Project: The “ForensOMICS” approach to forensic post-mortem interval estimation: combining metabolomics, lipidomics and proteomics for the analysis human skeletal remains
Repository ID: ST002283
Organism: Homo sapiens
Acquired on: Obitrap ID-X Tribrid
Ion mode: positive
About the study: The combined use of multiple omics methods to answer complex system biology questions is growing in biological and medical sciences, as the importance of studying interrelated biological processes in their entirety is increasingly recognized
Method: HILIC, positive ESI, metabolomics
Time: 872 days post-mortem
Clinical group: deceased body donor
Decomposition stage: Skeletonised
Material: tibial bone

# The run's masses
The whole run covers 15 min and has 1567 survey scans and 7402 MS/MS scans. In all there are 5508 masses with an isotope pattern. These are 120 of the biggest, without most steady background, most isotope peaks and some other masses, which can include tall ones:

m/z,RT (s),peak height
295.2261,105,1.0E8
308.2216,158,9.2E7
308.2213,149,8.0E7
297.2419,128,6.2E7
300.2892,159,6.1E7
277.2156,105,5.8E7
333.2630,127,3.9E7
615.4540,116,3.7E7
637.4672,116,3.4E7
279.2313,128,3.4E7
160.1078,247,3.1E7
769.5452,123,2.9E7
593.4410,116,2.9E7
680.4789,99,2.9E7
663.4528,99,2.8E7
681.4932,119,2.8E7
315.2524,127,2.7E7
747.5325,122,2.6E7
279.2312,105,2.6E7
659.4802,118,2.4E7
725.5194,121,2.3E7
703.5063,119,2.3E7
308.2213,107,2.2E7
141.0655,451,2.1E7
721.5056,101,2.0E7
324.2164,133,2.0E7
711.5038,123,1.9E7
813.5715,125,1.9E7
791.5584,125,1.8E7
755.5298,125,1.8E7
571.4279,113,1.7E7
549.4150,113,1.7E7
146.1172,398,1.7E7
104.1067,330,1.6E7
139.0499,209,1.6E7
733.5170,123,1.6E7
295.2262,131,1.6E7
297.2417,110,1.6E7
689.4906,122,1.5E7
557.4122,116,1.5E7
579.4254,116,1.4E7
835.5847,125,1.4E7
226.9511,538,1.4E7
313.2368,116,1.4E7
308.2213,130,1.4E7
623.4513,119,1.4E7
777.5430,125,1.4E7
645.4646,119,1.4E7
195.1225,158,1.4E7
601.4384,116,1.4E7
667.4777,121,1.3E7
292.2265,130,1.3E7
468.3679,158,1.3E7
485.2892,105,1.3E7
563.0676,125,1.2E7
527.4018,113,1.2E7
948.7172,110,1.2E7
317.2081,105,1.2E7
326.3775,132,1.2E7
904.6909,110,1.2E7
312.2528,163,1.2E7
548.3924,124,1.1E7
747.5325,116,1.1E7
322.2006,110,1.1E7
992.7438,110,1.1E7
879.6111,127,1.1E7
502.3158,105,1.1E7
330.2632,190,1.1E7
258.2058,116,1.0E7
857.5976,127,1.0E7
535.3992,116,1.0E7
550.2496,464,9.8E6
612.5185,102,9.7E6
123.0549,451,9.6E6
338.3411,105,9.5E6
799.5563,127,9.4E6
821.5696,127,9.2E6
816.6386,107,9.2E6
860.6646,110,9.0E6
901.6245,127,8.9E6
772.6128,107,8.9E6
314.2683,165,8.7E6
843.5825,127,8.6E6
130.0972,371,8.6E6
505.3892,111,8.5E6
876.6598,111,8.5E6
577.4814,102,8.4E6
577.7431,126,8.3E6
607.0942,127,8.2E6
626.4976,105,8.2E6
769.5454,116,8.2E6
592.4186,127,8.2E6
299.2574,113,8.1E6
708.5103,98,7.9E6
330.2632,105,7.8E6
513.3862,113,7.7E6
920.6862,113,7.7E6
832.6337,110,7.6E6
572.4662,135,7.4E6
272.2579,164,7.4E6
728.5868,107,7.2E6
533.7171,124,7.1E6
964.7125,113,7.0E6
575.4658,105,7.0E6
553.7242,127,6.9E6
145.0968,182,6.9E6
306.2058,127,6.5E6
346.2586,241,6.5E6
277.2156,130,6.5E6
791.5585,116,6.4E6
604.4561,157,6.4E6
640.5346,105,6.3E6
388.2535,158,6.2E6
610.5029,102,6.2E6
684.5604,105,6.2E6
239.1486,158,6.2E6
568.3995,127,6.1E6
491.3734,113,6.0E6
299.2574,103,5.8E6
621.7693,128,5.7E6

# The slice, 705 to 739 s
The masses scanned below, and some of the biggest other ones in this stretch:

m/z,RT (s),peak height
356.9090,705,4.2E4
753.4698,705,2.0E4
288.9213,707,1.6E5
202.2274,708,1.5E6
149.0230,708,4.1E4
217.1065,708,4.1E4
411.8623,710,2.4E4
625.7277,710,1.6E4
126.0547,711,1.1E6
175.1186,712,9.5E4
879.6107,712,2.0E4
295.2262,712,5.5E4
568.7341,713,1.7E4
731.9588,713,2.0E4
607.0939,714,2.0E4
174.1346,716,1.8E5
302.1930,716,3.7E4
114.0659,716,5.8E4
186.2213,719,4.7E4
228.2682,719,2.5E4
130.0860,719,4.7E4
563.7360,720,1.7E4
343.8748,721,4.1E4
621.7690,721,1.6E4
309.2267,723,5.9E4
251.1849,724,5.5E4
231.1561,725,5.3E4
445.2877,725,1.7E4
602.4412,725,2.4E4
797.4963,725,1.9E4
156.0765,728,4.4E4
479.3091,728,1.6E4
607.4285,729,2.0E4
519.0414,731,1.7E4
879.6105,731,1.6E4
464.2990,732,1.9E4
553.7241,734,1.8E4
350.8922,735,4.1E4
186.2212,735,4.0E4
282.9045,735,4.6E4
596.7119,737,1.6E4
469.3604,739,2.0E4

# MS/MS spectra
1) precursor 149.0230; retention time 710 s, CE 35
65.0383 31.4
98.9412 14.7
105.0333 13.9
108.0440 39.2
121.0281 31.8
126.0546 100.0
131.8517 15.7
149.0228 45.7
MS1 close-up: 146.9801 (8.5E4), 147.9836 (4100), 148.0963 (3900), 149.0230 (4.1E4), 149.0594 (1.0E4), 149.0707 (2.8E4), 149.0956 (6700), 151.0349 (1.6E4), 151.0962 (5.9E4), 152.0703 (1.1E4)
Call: Composition C8H5O3+; not identified further. Some main peaks are unassigned, so the spectrum may be mixed. The spectrum may be mixed.

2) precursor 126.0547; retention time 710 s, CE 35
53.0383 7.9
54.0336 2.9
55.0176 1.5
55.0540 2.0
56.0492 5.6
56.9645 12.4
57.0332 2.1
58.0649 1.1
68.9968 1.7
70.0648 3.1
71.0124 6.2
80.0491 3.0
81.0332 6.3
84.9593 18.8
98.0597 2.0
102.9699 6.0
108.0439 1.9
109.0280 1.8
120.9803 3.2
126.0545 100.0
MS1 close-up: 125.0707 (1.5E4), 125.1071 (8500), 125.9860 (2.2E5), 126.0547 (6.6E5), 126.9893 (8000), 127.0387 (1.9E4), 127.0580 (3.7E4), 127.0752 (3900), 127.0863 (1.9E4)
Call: C6H8NO2+; most likely C6H7NO2 as [M+H]+. No structure assigned. (p = 0.80).
Assigned peaks: 126.0545: C6H8NO2+ (precursor); 109.0280: C6H5O2+; 108.0439: C6H6NO+; 98.0597: C5H8NO+; 81.0332: C5H5O+; 80.0491: C5H6N+; 71.0124: C3H3O2+; 70.0648: C4H8N+; 68.9968: C3HO2+; 57.0332: C3H5O+; 56.0492: C3H6N+; 55.0540: C4H7+; 55.0176: C3H3O+; 54.0336: C3H4N+; 53.0383: C4H5+
Ranked candidates for C6H7NO2 [M+H]+: 7-methyl-4H-1,4-oxazepin-5-one, CC1=CC(=O)NC=CO1, p=9%; 2-methyl-4H-1,4-oxazepin-5-one, CC1=CNC(=O)C=CO1, p=6%; Cc1occc(=O)c1N (in silico), p=4%; 2-methyl-1,4-oxazepin-6-ol, CC1=CN=CC(O)=CO1, p=3%; Cc1c(N)occc1=O (in silico), p=3%; none of these, p=75%

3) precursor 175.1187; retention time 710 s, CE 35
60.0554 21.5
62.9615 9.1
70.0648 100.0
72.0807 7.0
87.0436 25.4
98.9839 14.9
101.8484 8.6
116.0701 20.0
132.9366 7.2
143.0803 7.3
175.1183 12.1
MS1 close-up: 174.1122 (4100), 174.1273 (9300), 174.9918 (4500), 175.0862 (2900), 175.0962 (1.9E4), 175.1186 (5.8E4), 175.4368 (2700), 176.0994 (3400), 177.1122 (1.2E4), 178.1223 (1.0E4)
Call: [M+H]+ of C6H14N4O2, probably Arginine, NC(N)=NCCCC(N)C(=O)O. (p = 0.86). Class: Carboxylic acids and derivatives.
Assigned peaks: 175.1183: C6H15N4O2+ (precursor); 116.0701: C5H10NO2+; 87.0436: C4H7O2+; 72.0807: C4H10N+; 70.0648: C4H8N+
Ranked candidates for C6H14N4O2 [M+H]+: Arginine, NC(N)=NCCCC(N)C(=O)O, p=86%; none of these, p=14%

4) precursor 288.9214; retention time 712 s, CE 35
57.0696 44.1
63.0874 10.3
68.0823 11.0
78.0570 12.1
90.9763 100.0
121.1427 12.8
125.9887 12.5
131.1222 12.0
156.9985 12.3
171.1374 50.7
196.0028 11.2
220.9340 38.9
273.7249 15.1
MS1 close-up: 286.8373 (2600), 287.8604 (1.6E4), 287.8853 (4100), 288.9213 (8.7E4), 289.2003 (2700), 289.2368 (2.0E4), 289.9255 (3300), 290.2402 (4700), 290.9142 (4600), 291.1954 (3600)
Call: Unassigned.

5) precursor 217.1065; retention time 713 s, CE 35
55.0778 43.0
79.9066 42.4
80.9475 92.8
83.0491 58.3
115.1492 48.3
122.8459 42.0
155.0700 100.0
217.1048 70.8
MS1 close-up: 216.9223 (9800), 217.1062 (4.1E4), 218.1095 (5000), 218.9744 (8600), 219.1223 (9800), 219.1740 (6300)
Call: Best ion formula, uncertain: C10H17O5+. This scan alone may not settle the call. Some main peaks are unassigned, so the spectrum may be mixed.

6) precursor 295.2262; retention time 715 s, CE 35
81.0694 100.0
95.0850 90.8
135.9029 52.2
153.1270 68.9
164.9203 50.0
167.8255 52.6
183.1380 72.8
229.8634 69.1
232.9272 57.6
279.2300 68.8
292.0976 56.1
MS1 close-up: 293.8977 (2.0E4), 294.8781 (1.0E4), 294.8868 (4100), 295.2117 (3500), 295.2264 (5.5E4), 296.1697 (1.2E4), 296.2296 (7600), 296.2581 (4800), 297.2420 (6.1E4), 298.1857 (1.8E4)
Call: Tentatively the lipid FA 18:2;O2 (C18H32O4, [M+H-H2O]+).

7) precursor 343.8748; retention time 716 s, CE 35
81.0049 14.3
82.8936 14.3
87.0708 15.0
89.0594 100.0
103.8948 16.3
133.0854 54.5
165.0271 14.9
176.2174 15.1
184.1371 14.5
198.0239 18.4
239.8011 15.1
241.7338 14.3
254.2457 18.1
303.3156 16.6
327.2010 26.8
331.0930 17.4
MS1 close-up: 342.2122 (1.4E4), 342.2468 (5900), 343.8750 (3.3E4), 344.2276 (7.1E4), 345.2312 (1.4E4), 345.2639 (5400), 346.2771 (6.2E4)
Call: No annotation. The spectrum may be mixed.

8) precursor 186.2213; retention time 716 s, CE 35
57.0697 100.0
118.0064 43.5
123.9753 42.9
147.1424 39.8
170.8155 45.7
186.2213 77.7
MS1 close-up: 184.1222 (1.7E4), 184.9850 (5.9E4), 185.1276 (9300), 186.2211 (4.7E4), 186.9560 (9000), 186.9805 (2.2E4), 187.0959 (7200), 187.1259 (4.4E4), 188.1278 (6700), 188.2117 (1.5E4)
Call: Composition C12H28N+; not identified further.

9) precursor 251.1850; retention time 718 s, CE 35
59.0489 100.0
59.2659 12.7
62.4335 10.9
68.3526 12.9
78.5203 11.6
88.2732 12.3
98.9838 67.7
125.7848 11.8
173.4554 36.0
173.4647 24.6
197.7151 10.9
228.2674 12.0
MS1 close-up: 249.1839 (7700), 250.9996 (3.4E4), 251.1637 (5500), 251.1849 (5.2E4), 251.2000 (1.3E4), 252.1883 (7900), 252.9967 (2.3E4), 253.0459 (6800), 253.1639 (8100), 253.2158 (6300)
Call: Composition C12H27O5+; not identified further. This scan alone may not settle the call. Some main peaks are unassigned, so the spectrum may be mixed. The spectrum may be mixed.

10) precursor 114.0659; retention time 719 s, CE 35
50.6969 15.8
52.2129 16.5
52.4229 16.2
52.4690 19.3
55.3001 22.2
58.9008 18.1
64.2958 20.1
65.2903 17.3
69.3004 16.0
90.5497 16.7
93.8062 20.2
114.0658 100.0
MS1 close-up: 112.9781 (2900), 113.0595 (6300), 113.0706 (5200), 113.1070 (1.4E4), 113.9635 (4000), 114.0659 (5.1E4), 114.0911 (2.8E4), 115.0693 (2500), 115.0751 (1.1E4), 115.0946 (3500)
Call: Best ion formula, uncertain: C4H8N3O+. This scan alone may not settle the call.

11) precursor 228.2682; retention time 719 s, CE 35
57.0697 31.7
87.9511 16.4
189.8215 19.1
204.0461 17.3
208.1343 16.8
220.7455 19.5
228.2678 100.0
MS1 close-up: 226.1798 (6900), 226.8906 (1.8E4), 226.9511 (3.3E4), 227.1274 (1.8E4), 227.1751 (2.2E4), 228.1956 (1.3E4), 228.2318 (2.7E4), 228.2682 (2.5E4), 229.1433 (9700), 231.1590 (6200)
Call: Composition C15H34N+; not identified further. The spectrum may be mixed.

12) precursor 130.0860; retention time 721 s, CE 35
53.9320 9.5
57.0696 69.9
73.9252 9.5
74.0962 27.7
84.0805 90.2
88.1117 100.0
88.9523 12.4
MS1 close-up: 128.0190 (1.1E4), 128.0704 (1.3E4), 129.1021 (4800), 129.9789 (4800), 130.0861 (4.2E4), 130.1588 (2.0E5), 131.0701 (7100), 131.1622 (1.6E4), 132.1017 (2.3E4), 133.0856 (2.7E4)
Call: C6H12NO2+; most likely C6H11NO2 as [M+H]+. No structure assigned. This scan alone may not settle the call. (p = 0.91) The spectrum may be mixed.
Assigned peaks: 84.0805: C5H10N+; 74.0962: C4H12N+; 57.0696: C4H9+
Ranked candidates for C6H11NO2 [M+H]+: Pipecolic acid, O=C(O)C1CCCCN1, p=18%; 2-iminohexanoic acid, CCCCC(=N)C(=O)O, p=4%; cycloleucine, NC1(C(=O)O)CCCC1, p=3%; 4-Methyl-2-pyroolidine carboxylic acid, CC1CNC(C(=O)O)C1, p=3%; none of these, p=72%

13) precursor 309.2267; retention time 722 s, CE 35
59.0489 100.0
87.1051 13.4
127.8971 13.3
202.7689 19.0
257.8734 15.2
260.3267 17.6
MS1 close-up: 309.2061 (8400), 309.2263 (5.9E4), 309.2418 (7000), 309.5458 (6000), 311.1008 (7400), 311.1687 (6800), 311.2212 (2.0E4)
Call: [M+H]+ of C15H32O6; best candidate, uncertain: PPG (5), CC(O)COC(C)COC(C)COC(C)COC(C)CO. (p = 0.57).
Assigned peaks: 59.0489: C3H7O+
Ranked candidates for C15H32O6 [M+H]+: PPG (5), CC(O)COC(C)COC(C)COC(C)COC(C)CO, p=57%; none of these, p=43%

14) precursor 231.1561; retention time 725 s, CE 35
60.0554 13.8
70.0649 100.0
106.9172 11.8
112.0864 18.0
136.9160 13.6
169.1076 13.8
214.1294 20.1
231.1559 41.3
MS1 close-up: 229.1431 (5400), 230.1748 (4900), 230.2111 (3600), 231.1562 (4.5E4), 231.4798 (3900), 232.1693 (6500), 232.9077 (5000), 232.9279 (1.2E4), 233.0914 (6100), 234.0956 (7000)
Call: C8H19N6O2+; most likely C8H18N6O2 as [M+H]+. No structure assigned. (p = 0.97). Class: Carboxylic acids and derivatives.
Assigned peaks: 231.1559: C8H19N6O2+ (precursor); 214.1294: C8H16N5O2+; 169.1076: C7H13N4O+; 112.0864: C5H10N3+; 70.0649: C4H8N+
Ranked candidates for C8H18N6O2 [M+H]+: NC(=O)CNC(=O)C(N)CCCN=C(N)N, p=16%; none of these, p=84%

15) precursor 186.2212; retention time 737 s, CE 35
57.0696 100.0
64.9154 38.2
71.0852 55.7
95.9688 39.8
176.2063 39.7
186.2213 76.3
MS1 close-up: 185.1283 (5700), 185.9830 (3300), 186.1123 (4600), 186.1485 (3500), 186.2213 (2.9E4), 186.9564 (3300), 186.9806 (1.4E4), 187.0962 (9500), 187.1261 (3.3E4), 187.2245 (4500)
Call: Composition C12H28N+; not identified further. (p = 1.00). Class: Organonitrogen compounds.
Assigned peaks: 186.2213: C12H28N+ (precursor); 71.0852: C5H11+; 57.0696: C4H9+

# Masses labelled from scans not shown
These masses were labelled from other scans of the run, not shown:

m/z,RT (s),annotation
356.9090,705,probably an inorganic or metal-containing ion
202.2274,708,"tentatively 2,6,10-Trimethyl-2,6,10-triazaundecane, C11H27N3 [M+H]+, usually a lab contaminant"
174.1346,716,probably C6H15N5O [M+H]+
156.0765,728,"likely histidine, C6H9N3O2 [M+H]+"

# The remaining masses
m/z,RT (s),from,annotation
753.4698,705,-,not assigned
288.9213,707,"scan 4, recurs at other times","not assigned (perhaps background, or a peak's tail)"
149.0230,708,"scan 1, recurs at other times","probably C8H5O3+ (the spectrum may be mixed) (perhaps background, or a peak's tail)"
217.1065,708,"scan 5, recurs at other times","tentatively C10H17O5+ (the spectrum may be mixed) (perhaps background, or a peak's tail)"
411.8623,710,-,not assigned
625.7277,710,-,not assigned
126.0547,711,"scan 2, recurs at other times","probably C6H7NO2 [M+H]+ (perhaps background, or a peak's tail)"
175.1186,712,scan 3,"likely Arginine, C6H14N4O2 [M+H]+"
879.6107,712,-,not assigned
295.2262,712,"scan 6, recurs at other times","tentatively FA 18:2;O2, C18H32O4 [M+H-H2O]+ (perhaps background, or a peak's tail)"
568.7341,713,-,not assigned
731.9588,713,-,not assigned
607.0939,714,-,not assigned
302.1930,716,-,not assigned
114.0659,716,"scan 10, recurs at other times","tentatively C4H8N3O+ (perhaps background, or a peak's tail)"
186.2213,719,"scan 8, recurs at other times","probably C12H28N+ (perhaps background, or a peak's tail)"
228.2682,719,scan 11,probably C15H34N+ (the spectrum may be mixed)
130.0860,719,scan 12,probably C6H11NO2 [M+H]+ (the spectrum may be mixed)
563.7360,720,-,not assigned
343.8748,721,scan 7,not assigned
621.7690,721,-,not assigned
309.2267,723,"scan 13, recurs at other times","tentatively PPG (5), C15H32O6 [M+H]+, usually a lab contaminant (perhaps background, or a peak's tail)"
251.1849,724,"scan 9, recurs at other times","probably C12H27O5+ (the spectrum may be mixed) (perhaps background, or a peak's tail)"
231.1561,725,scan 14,probably C8H18N6O2 [M+H]+
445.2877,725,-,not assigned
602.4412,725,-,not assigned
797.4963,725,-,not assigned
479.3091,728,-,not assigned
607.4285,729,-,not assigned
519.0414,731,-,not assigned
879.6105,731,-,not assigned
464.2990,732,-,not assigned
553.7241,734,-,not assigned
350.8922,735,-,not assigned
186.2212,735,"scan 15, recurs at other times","C12H28N+ (perhaps background, or a peak's tail)"
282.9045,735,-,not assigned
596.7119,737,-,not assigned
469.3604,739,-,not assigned